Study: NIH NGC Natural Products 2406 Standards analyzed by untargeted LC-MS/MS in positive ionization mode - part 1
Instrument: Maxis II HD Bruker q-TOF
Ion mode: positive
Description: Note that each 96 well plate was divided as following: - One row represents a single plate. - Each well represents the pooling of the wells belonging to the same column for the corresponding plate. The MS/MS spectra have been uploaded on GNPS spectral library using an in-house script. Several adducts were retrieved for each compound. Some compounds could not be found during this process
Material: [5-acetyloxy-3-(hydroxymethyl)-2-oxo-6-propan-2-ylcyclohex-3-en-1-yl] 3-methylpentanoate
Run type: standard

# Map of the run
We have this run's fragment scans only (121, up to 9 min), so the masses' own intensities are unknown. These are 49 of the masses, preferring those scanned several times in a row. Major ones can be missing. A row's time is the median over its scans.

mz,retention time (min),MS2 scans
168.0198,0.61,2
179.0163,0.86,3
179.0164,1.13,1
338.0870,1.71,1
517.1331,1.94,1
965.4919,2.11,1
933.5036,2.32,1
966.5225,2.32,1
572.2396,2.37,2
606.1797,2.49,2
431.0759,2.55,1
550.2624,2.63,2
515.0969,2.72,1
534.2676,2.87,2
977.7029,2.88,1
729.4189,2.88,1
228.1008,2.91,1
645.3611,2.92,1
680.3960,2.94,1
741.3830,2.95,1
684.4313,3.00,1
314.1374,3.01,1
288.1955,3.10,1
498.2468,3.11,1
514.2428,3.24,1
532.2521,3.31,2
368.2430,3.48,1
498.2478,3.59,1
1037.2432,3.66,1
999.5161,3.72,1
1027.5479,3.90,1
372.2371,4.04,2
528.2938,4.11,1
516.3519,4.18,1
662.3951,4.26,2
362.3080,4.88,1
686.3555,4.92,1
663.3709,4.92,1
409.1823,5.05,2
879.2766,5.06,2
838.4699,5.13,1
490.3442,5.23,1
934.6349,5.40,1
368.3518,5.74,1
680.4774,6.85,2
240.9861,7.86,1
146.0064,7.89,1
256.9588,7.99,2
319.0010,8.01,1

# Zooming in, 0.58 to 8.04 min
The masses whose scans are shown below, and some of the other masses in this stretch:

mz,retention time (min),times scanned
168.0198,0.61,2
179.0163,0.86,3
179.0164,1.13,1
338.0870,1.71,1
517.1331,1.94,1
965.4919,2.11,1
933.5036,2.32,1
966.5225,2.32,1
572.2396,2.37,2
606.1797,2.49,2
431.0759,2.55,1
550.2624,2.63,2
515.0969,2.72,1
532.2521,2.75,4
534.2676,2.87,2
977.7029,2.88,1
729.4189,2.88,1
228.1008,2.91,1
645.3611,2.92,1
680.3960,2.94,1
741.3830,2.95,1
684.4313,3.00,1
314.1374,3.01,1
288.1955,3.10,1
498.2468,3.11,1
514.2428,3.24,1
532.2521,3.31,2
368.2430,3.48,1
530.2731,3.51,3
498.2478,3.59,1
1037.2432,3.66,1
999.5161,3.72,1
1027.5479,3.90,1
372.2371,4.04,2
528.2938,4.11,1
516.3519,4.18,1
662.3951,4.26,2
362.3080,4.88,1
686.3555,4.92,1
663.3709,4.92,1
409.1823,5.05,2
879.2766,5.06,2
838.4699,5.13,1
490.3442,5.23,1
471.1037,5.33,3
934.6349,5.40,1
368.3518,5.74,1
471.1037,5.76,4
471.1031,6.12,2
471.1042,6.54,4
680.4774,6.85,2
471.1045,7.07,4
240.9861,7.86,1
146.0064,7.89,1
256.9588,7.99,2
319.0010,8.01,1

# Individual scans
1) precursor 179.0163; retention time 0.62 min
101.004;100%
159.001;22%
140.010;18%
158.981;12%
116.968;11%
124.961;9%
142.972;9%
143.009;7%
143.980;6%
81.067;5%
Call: Best ion formula, uncertain: C4H12NaO2S2+. This scan alone may not settle the call. Confidence 0.63.
Peak formulas, by exact mass:
- 101.004 C2H6NaOS+ loss of C2H6OS

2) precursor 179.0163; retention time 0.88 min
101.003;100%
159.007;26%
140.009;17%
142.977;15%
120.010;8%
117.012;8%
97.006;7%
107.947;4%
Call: Best ion formula, uncertain: C4H12NaO2S2+. This scan alone may not settle the call. Confidence 0.60.
Peak formulas, by exact mass:
- 101.003 C2H6NaOS+ loss of C2H6OS

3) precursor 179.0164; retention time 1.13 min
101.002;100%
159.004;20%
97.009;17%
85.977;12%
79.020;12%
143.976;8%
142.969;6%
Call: Best ion formula, uncertain: C4H12NaO2S2+. This scan alone may not settle the call. Confidence 0.51.
Peak formulas, by exact mass:
- 79.020 C2H7OS+ loss of C2H5NaOS
- 101.002 C2H6NaOS+ loss of C2H6OS

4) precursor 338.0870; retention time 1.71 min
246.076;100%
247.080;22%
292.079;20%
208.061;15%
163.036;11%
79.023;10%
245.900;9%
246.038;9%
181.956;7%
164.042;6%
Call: Best ion formula, uncertain: C15H16NO8+. Confidence 0.70.
Peak formulas, by exact mass:
- 208.061 C10H10NO4+
- 246.038 C12H8NO5+ loss of C3H8O3
- 246.076 C13H12NO4+ loss of C2H4O4
- 292.079 C14H14NO6+ loss of CH2O2

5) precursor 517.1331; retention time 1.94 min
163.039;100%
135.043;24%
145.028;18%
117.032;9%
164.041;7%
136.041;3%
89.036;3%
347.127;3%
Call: [M+H]+ of C25H24O12: Isochlorogenic acid A, O=C(C=Cc1ccc(O)c(O)c1)OC1CC(O)(C(=O)O)CC(OC(=O)C=Cc2ccc(O)c(O)c2)C1O, or an isomer much like it. Confidence 0.94. Class: Organooxygen compounds.
Structure candidates for C25H24O12 [M+H]+, most likely first:
- 0.42 Isochlorogenic acid A, O=C(C=Cc1ccc(O)c(O)c1)OC1CC(O)(C(=O)O)CC(OC(=O)C=Cc2ccc(O)c(O)c2)C1O
- 0.17 3,4-di-O-caffeoylquinic acid, O=C(C=Cc1ccc(O)c(O)c1)OC1CC(O)(C(=O)O)CC(O)C1OC(=O)C=Cc1ccc(O)c(O)c1
- 0.13 Cynarin, O=C(C=Cc1ccc(O)c(O)c1)OC1CC(OC(=O)C=Cc2ccc(O)c(O)c2)(C(=O)O)CC(O)C1O
- 0.06 1,4-Dicaffeoylquinic acid, O=C(C=Cc1ccc(O)c(O)c1)OC1C(O)CC(OC(=O)C=Cc2ccc(O)c(O)c2)(C(=O)O)CC1O
- 0.22 not listed
Peak formulas, by exact mass:
- 117.032 C8H5O+
- 135.043 C8H7O2+
- 145.028 C9H5O2+
- 163.039 C9H7O3+

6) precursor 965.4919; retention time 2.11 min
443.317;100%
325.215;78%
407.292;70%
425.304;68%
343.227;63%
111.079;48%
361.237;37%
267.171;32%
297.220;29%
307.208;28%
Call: Best ion formula, uncertain: C46H77O21+. Confidence 0.60.
Peak formulas, by exact mass:
- 111.079 C7H11O+
- 267.171 C19H23O+
- 297.220 C21H29O+
- 325.215 C22H29O2+
- 343.227 C22H31O3+
- 361.237 C22H33O4+
- 407.292 C28H39O2+
- 425.304 C28H41O3+
- 443.317 C28H43O4+

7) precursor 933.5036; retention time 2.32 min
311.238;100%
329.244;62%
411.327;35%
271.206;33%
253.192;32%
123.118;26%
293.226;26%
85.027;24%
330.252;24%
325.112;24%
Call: Best ion formula, uncertain: C46H77O19+. Confidence 0.58.
Structure candidates for C46H76O19 [M+H]+, most likely first:
- 0.22 CC(COC1OC(CO)C(O)C(O)C1O)=C(C)CC(O)C(C)C1CCC2C3CC=C4CC(OC5OC(COC6OC(CO)C(O)C(O)C6O)C(O)C(O)C5O)CC(O)C4(C)C3CCC12C
- 0.05 COC1(CCC(C)COC2OC(CO)C(O)C(O)C2OC2OC(C)C(O)C(O)C2O)OC2CC3C4CC=C5CC(OC6OC(CO)C(O)C(O)C6O)CC(O)C5(C)C4CCC3(C)C2C1C
- 0.04 CC(CCC1(O)OC2CC3C4CC=C5CC(OC6OC(CO)C(O)C(O)C6OC6OC(CO)C(O)C(O)C6O)CCC5(C)C4CCC3(C)C2C1C)COCC1OC(CO)C(O)C(O)C1O
- 0.69 not listed
Peak formulas, by exact mass:
- 85.027 C4H5O2+
- 123.118 C9H15+
- 253.192 C19H25+
- 271.206 C19H27O+
- 293.226 C22H29+
- 311.238 C22H31O+
- 325.112 C12H21O10+
- 329.244 C22H33O2+
- 411.327 C28H43O2+

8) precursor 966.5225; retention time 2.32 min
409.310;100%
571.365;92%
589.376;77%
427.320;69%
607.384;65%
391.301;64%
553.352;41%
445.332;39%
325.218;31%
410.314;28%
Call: The ion is C46H80NO20+. Confidence 0.99. Class: Steroids and steroid derivatives.
Peak formulas, by exact mass:
- 325.218 C22H29O2+
- 409.310 C28H41O2+
- 427.320 C28H43O3+
- 445.332 C28H45O4+
- 571.365 C27H55O12+
- 607.384 C34H55O9+

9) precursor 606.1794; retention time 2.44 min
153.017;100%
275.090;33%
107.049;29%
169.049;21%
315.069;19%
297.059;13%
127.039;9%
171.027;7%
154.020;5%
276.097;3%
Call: C28H32NO14+; most likely C28H28O14 as [M+NH4]+. No structure assigned. Confidence 0.98. Class: Flavonoids.
Structure candidates for C28H28O14 [M+NH4]+, most likely first:
- 0.19 O=C(OCC1OC(Oc2cc(O)c(C(=O)CCc3ccc(O)cc3)c(O)c2)C(O)C(O)C1O)c1cc(O)c(O)c(O)c1
- 0.03 O=C(OCC1OC(Oc2cc(O)cc(O)c2C(=O)CCc2ccc(O)cc2)C(O)C(O)C1O)c1cc(O)c(O)c(O)c1 (in silico)
- 0.78 not listed
Peak formulas, by exact mass:
- 107.049 C7H7O+
- 127.039 C6H7O3+
- 153.017 C7H5O4+
- 169.049 C8H9O4+
- 171.027 C7H7O5+
- 275.090 C15H15O5+
- 297.059 C13H13O8+

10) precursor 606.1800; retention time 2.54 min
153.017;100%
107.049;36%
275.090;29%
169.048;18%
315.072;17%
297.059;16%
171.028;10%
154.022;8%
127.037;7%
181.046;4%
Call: C28H32NO14+; most likely C28H28O14 as [M+NH4]+. No structure assigned. Confidence 0.98. Class: Flavonoids.
Structure candidates for C28H28O14 [M+NH4]+, most likely first:
- 0.19 O=C(OCC1OC(Oc2cc(O)c(C(=O)CCc3ccc(O)cc3)c(O)c2)C(O)C(O)C1O)c1cc(O)c(O)c(O)c1
- 0.03 O=C(OCC1OC(Oc2cc(O)cc(O)c2C(=O)CCc2ccc(O)cc2)C(O)C(O)C1O)c1cc(O)c(O)c(O)c1 (in silico)
- 0.78 not listed
Peak formulas, by exact mass:
- 107.049 C7H7O+
- 153.017 C7H5O4+
- 169.048 C8H9O4+
- 171.028 C7H7O5+
- 275.090 C15H15O5+
- 297.059 C13H13O8+
- 315.072 C13H15O9+

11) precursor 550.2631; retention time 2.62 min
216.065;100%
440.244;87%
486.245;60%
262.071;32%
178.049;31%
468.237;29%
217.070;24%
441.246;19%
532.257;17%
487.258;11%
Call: Best ion formula, uncertain: C28H40NO10+. Confidence 0.70.
Peak formulas, by exact mass:
- 178.049 C9H8NO3+
- 216.065 C12H10NO3+
- 262.071 C13H12NO5+
- 468.237 C27H34NO6+
- 486.245 C27H36NO7+ loss of CH2O2 + H2O
- 532.257 C28H38NO9+ loss of H2O

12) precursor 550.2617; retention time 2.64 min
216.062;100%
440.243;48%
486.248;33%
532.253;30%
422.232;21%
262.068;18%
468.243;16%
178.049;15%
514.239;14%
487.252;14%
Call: Best ion formula, uncertain: C28H40NO10+. Confidence 0.53.
Peak formulas, by exact mass:
- 178.049 C9H8NO3+
- 422.232 C26H32NO4+
- 440.243 C26H34NO5+
- 468.243 C27H34NO6+
- 486.248 C27H36NO7+ loss of CH2O2 + H2O
- 514.239 C28H36NO8+ loss of 2 H2O
- 532.253 C28H38NO9+ loss of H2O

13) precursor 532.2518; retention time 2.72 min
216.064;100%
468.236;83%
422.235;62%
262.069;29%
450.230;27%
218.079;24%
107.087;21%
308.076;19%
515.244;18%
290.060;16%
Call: C28H38NO9+; most likely C28H37NO9 as [M+H]+. No structure assigned. Confidence 0.88. Class: Carboxylic acids and derivatives.
Peak formulas, by exact mass:
- 216.064 C12H10NO3+
- 218.079 C12H12NO3+
- 308.076 C14H14NO7+
- 450.230 C27H32NO5+
- 468.236 C27H34NO6+ loss of CH2O2 + H2O

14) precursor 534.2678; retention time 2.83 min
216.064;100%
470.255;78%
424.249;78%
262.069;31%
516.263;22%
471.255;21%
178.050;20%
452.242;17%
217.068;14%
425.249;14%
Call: C28H40NO9+; most likely C28H39NO9 as [M+H]+. No structure assigned. Confidence 0.98. Class: Carboxylic acids and derivatives.
Peak formulas, by exact mass:
- 178.050 C9H8NO3+
- 216.064 C12H10NO3+
- 262.069 C13H12NO5+
- 424.249 C26H34NO4+
- 452.242 C27H34NO5+
- 470.255 C27H36NO6+ loss of CH2O2 + H2O
- 516.263 C28H38NO8+ loss of H2O

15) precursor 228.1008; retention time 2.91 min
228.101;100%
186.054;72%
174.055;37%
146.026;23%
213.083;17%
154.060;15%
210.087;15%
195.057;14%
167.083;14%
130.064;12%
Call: Tentatively Flindersine, CC1(C)C=Cc2c(c3ccccc3[nH]c2=O)O1 (C14H13NO2, [M+H]+).

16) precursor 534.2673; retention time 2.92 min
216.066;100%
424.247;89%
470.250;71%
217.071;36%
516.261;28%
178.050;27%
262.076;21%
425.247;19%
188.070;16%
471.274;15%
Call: Best ion formula, uncertain: C28H40NO9+. Confidence 0.62.
Peak formulas, by exact mass:
- 178.050 C9H8NO3+
- 188.070 C11H10NO2+
- 216.066 C12H10NO3+
- 424.247 C26H34NO4+
- 470.250 C27H36NO6+ loss of CH2O2 + H2O
- 516.261 C28H38NO8+ loss of H2O

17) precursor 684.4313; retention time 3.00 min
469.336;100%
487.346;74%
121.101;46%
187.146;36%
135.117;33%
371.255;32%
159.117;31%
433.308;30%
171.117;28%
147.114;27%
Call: The ion is C36H62NO11+. Confidence 0.97.
Peak formulas, by exact mass:
- 121.101 C9H13+
- 135.117 C10H15+
- 159.117 C12H15+
- 171.117 C13H15+
- 187.146 C14H19+
- 371.255 C24H35O3+
- 469.336 C23H49O9+
- 487.346 C30H47O5+

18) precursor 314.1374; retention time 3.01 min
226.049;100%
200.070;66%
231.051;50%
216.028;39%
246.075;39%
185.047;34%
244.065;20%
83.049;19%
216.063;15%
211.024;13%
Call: Tentatively Perfamine, COc1c2c(nc3occc13)C(CC=C(C)C)(OC)C(=O)C=C2 (C18H19NO4, [M+H]+). Confidence 0.53.
Structure candidates for C18H19NO4 [M+H]+, most likely first:
- 0.53 Perfamine, COc1c2c(nc3occc13)C(CC=C(C)C)(OC)C(=O)C=C2
- 0.07 7-Isopentenyloxy-gamma-fagarine, COc1c2ccoc2nc2c(OC)c(OCC=C(C)C)ccc12
- 0.06 COc1c2c(nc3occc13)C(=O)C(CC=C(C)C)(OC)C=C2
- 0.04 COc1ccc2c(OC)c3ccoc3nc2c1OCC=C(C)C
- 0.30 not listed
Peak formulas, by exact mass:
- 83.049 C5H7O+
- 200.070 C12H10NO2+
- 216.028 C11H6NO4+ loss of C7H14
- 216.063 C12H10NO3+ loss of C6H10O
- 226.049 C13H8NO3+ loss of C5H12O
- 246.075 C13H12NO4+ loss of C5H8

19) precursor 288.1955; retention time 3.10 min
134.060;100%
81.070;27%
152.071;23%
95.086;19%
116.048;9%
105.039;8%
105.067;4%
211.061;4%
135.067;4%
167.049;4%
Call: The ion is C18H26NO2+. Confidence 0.95.
Peak formulas, by exact mass:
- 81.070 C6H9+
- 95.086 C7H11+
- 116.048 C8H6N+
- 134.060 C8H8NO+
- 152.071 C8H10NO2+

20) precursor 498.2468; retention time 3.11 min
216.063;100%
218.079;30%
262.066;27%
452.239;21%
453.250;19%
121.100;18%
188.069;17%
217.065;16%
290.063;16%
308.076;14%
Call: C28H36NO7+; most likely C28H35NO7 as [M+H]+. No structure assigned. Confidence 0.82. Class: Carboxylic acids and derivatives.
Peak formulas, by exact mass:
- 121.100 C9H13+
- 188.069 C11H10NO2+
- 218.079 C12H12NO3+
- 290.063 C14H12NO6+
- 308.076 C14H14NO7+
- 452.239 C27H34NO5+ loss of CH2O2

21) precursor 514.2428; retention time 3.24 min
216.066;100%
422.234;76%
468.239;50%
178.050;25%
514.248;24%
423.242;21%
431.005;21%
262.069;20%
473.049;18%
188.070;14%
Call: C28H36NO8+; most likely C28H35NO8 as [M+H]+. No structure assigned. Confidence 0.96. Class: Carboxylic acids and derivatives.
Structure candidates for C28H35NO8 [M+H]+, most likely first:
- 0.45 CC1CCC2C(C)(C)C(=O)CCC2(C)C12Cc1c(O)cc3c(c1O2)CN(C(CCC(=O)O)C(=O)O)C3=O
- 0.04 CC1CCC2C(C)(C)C(=O)CCC2(C)C12Cc1c(cc3c(c1O)CN(C(CCC(=O)O)C(=O)O)C3=O)O2 (in silico)
- 0.03 CC(C)=CCCC1(C)Oc2cc3c(c4c2C2C(O4)C(C)(O)CCC21)CN(C(CCC(=O)O)C(=O)O)C3=O
- 0.48 not listed
Peak formulas, by exact mass:
- 178.050 C9H8NO3+
- 188.070 C11H10NO2+
- 216.066 C12H10NO3+
- 422.234 C26H32NO4+ loss of C2H4O4
- 468.239 C27H34NO6+ loss of CH2O2
- 514.248 C28H36NO8+ precursor

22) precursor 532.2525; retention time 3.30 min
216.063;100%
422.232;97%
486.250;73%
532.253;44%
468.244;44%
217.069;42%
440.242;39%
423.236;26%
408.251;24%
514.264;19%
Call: C28H38NO9+; most likely C28H37NO9 as [M+H]+. No structure assigned. Confidence 0.97. Class: Carboxylic acids and derivatives.
Peak formulas, by exact mass:
- 422.232 C26H32NO4+
- 440.242 C26H34NO5+ loss of C2H4O4
- 468.244 C27H34NO6+ loss of CH2O2 + H2O
- 486.250 C27H36NO7+ loss of CH2O2
- 532.253 C28H38NO9+ precursor

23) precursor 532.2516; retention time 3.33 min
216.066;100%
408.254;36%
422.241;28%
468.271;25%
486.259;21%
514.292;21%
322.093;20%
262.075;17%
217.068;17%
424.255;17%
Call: Best ion formula, uncertain: C28H38NO9+. Confidence 0.53.
Peak formulas, by exact mass:
- 216.066 C12H10NO3+
- 322.093 C15H16NO7+
- 408.254 C26H34NO3+

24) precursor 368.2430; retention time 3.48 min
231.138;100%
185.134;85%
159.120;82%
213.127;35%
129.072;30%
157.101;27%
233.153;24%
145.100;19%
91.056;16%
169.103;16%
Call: C20H34NO5+; most likely C20H30O5 as [M+NH4]+. No structure assigned. Much of the strong signal is not assigned to this ion.

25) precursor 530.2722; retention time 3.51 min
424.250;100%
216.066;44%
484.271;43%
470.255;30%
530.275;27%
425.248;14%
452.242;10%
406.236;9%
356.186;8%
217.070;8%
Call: C29H40NO8+; most likely C29H39NO8 as [M+H]+. No structure assigned. Confidence 0.91. Class: Carboxylic acids and derivatives.
Peak formulas, by exact mass:
- 216.066 C12H10NO3+
- 356.186 C21H26NO4+
- 406.236 C26H32NO3+
- 424.250 C26H34NO4+
- 452.242 C27H34NO5+ loss of C2H6O3
- 470.255 C27H36NO6+ loss of C2H4O2
- 484.271 C28H38NO6+ loss of CH2O2
- 530.275 C29H40NO8+ precursor

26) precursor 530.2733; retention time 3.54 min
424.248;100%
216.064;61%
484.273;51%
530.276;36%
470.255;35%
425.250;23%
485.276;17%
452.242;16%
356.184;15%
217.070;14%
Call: C29H40NO8+; most likely C29H39NO8 as [M+H]+. No structure assigned. Confidence 0.91. Class: Carboxylic acids and derivatives.
Peak formulas, by exact mass:
- 216.064 C12H10NO3+
- 356.184 C21H26NO4+
- 424.248 C26H34NO4+
- 452.242 C27H34NO5+ loss of C2H6O3
- 470.255 C27H36NO6+ loss of C2H4O2
- 484.273 C28H38NO6+ loss of CH2O2
- 530.276 C29H40NO8+ precursor

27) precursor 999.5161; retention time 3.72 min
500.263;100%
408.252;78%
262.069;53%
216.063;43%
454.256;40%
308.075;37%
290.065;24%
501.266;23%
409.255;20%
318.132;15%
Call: Best ion formula, uncertain: C56H75N2O14+. This ion alone may not settle the call. Confidence 0.51.
Peak formulas, by exact mass:
- 290.065 C14H12NO6+
- 308.075 C14H14NO7+
- 408.252 C26H34NO3+

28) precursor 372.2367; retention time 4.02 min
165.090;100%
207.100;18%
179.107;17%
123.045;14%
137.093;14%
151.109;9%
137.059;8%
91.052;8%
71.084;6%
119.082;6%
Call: The ion is C19H34NO6+. Confidence 0.90.
Peak formulas, by exact mass:
- 71.084 C5H11+
- 123.045 C7H7O2+
- 137.059 C8H9O2+
- 165.090 C10H13O2+
- 179.107 C11H15O2+

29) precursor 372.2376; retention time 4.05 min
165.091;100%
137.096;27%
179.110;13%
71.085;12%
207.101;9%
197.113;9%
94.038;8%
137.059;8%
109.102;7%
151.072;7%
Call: Best ion formula, uncertain: C19H34NO6+. Confidence 0.80.
Peak formulas, by exact mass:
- 71.085 C5H11+
- 109.102 C8H13+
- 137.059 C8H9O2+
- 137.096 C9H13O+
- 165.091 C10H13O2+

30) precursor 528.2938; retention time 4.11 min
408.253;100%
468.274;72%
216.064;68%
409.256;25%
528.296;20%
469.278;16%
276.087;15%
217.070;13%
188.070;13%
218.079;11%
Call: C30H42NO7+; most likely C30H41NO7 as [M+H]+. No structure assigned. Confidence 0.95. Class: Carboxylic acids and derivatives.
Structure candidates for C30H41NO7 [M+H]+, most likely first:
- 0.21 COC(=O)CCC(C(=O)OC)N1Cc2c(cc(O)c(CC=C(C)CCC=C(C)CCC=C(C)C)c2O)C1=O (in silico)
- 0.79 not listed
Peak formulas, by exact mass:
- 188.070 C11H10NO2+
- 216.064 C12H10NO3+
- 276.087 C14H14NO5+
- 408.253 C26H34NO3+
- 468.274 C28H38NO5+ loss of C2H4O2
- 528.296 C30H42NO7+ precursor

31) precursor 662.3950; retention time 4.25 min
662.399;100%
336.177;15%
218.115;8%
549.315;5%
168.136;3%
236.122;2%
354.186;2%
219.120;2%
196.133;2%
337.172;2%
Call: [M+Na]+ of C33H57N3O9: Enniatin B, CC(C)C1OC(=O)C(C(C)C)N(C)C(=O)C(C(C)C)OC(=O)C(C(C)C)N(C)C(=O)C(C(C)C)OC(=O)C(C(C)C)N(C)C1=O, or an isomer much like it. Confidence 0.97. Class: Peptidomimetics.
Structure candidates for C33H57N3O9 [M+Na]+, most likely first:
- 0.31 Enniatin B, CC(C)C1OC(=O)C(C(C)C)N(C)C(=O)C(C(C)C)OC(=O)C(C(C)C)N(C)C(=O)C(C(C)C)OC(=O)C(C(C)C)N(C)C1=O
- 0.69 not listed
Peak formulas, by exact mass:
- 168.136 C8H19NNaO+
- 236.122 C8H18N3O5+
- 662.399 C33H57N3NaO9+ precursor

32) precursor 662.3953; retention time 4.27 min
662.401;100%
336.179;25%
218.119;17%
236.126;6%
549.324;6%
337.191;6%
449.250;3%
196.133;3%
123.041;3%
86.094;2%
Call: [M+Na]+ of C33H57N3O9, probably Enniatin B, CC(C)C1OC(=O)C(C(C)C)N(C)C(=O)C(C(C)C)OC(=O)C(C(C)C)N(C)C(=O)C(C(C)C)OC(=O)C(C(C)C)N(C)C1=O. Confidence 0.80. Class: Peptidomimetics.
Structure candidates for C33H57N3O9 [M+Na]+, most likely first:
- 0.80 Enniatin B, CC(C)C1OC(=O)C(C(C)C)N(C)C(=O)C(C(C)C)OC(=O)C(C(C)C)N(C)C(=O)C(C(C)C)OC(=O)C(C(C)C)N(C)C1=O
- 0.04 CCCC1OC(=O)C(C(C)C)N(C)C(=O)C(CCC)OC(=O)C(C(C)C)N(C)C(=O)C(CCC)OC(=O)C(C(C)C)N(C)C1=O
- 0.03 CCC(C)C1OC(=O)C(C(C)C)N(C)C(=O)C(C(C)C)OC(=O)C(C(C)C)N(C)C(=O)C(C(C)C)OC(=O)C(C(C)C)NC1=O
- 0.13 not listed
Peak formulas, by exact mass:
- 218.119 C13H16NO2+
- 662.401 C33H57N3NaO9+ precursor

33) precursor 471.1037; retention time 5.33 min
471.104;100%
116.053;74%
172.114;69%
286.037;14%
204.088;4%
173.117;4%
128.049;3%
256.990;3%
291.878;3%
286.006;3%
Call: Reads as aluminium adduct ion (AlC17H25O12Na+). Confidence 0.61.

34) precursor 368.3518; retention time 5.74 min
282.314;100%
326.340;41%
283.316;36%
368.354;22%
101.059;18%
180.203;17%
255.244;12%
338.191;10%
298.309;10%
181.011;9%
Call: The ion is C23H46NO2+. Confidence 0.99.
Peak formulas, by exact mass:
- 101.059 C5H9O2+
- 282.314 C19H40N+ loss of C4H6O2
- 298.309 C19H40NO+ loss of C4H6O
- 326.340 C21H44NO+ loss of C2H2O
- 368.354 C23H46NO2+ precursor

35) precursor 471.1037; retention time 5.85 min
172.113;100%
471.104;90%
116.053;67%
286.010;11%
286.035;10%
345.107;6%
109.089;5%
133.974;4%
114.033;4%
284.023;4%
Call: Reads as aluminium adduct ion (AlC17H25O12Na+). Confidence 0.61.

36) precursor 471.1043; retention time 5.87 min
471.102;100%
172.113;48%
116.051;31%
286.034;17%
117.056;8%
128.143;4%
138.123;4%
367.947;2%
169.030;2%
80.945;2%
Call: Reads as aluminium adduct ion (AlC17H25O12Na+). Confidence 0.61.

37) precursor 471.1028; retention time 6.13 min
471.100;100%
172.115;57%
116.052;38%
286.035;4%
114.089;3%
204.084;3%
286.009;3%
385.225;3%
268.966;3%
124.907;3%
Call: Reads as aluminium adduct ion (AlC17H25O12Na+). Confidence 0.61.

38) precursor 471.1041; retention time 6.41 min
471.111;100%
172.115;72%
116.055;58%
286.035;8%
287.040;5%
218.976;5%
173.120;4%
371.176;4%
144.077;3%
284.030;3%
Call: Reads as aluminium adduct ion (AlC17H25O12Na+). Confidence 0.61.

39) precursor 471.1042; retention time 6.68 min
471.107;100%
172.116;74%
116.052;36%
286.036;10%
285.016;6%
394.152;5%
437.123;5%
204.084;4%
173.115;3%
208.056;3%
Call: Reads as aluminium adduct ion (AlC17H25O12Na+). Confidence 0.61.

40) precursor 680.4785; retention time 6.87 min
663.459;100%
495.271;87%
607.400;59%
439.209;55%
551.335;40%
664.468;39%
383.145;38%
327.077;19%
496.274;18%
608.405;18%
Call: [M+NH4]+ of C42H63O4P, probably Tris(2,4-di-tert-butylphenyl)phosphate, CC(C)(C)c1ccc(OP(=O)(Oc2ccc(C(C)(C)C)cc2C(C)(C)C)Oc2ccc(C(C)(C)C)cc2C(C)(C)C)c(C(C)(C)C)c1. Confidence 0.83. Class: Organic phosphoric acids and derivatives.
Structure candidates for C42H63O4P [M+NH4]+, most likely first:
- 0.83 Tris(2,4-di-tert-butylphenyl)phosphate, CC(C)(C)c1ccc(OP(=O)(Oc2ccc(C(C)(C)C)cc2C(C)(C)C)Oc2ccc(C(C)(C)C)cc2C(C)(C)C)c(C(C)(C)C)c1
- 0.17 not listed
Peak formulas, by exact mass:
- 495.271 C30H40O4P+
- 551.335 C34H48O4P+
- 663.459 C42H64O4P+ loss of NH3

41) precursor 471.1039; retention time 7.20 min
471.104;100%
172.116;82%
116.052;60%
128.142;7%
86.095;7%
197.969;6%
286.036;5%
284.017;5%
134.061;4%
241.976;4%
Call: Reads as aluminium adduct ion (AlC17H25O12Na+). Confidence 0.61.

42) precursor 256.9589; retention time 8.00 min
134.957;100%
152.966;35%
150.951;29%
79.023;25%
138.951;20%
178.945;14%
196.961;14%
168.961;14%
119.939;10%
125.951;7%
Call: Likely inorganic or metal-containing ion. Confidence 0.80.

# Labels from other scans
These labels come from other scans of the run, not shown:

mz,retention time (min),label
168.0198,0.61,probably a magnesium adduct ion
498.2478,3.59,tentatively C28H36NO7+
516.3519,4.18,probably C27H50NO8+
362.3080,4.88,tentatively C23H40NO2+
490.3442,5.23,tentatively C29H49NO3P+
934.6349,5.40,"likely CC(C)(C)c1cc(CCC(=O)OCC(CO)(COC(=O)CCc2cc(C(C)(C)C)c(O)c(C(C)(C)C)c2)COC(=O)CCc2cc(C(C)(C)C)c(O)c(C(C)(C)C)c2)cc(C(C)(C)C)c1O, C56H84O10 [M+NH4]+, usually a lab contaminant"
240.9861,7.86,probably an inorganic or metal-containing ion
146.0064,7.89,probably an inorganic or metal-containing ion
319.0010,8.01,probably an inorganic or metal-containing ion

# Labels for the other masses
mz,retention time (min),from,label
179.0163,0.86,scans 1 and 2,tentatively C4H12NaO2S2+
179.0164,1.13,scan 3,tentatively C4H12NaO2S2+
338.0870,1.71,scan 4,tentatively C15H16NO8+
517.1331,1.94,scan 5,"Isochlorogenic acid A or an isomer, C25H24O12 [M+H]+"
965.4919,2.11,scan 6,tentatively C46H77O21+
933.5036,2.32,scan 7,tentatively C46H77O19+
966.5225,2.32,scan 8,C46H80NO20+
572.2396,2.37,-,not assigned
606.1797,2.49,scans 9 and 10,probably C28H28O14 [M+NH4]+
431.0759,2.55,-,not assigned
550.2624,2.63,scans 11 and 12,tentatively C28H40NO10+
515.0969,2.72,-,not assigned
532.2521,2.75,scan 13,probably C28H37NO9 [M+H]+
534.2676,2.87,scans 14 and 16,probably C28H39NO9 [M+H]+
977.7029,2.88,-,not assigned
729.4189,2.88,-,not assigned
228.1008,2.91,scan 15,"tentatively Flindersine, C14H13NO2 [M+H]+"
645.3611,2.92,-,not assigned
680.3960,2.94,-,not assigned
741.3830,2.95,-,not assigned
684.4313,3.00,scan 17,C36H62NO11+
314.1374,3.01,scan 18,"tentatively Perfamine, C18H19NO4 [M+H]+"
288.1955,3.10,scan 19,C18H26NO2+
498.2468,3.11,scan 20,probably C28H35NO7 [M+H]+
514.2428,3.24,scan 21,probably C28H35NO8 [M+H]+
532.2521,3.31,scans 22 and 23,probably C28H37NO9 [M+H]+
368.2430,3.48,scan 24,probably C20H30O5 [M+NH4]+ (the spectrum may be mixed)
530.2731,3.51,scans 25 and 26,probably C29H39NO8 [M+H]+
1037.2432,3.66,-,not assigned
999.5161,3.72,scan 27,tentatively C56H75N2O14+
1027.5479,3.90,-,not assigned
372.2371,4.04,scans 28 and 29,C19H34NO6+
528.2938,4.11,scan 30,probably C30H41NO7 [M+H]+
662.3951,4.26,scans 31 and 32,"Enniatin B or an isomer, C33H57N3O9 [M+Na]+"
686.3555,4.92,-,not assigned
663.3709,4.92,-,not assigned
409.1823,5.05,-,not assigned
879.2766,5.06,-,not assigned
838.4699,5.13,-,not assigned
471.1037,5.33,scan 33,probably an aluminium adduct ion
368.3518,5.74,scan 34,C23H46NO2+
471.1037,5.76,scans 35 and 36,probably an aluminium adduct ion
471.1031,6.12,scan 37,probably an aluminium adduct ion
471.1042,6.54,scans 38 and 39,probably an aluminium adduct ion
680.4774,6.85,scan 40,"likely Tris(2,4-di-tert-butylphenyl)phosphate, C42H63O4P [M+NH4]+, usually a lab contaminant"
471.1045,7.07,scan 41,probably an aluminium adduct ion
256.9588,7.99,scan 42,probably an inorganic or metal-containing ion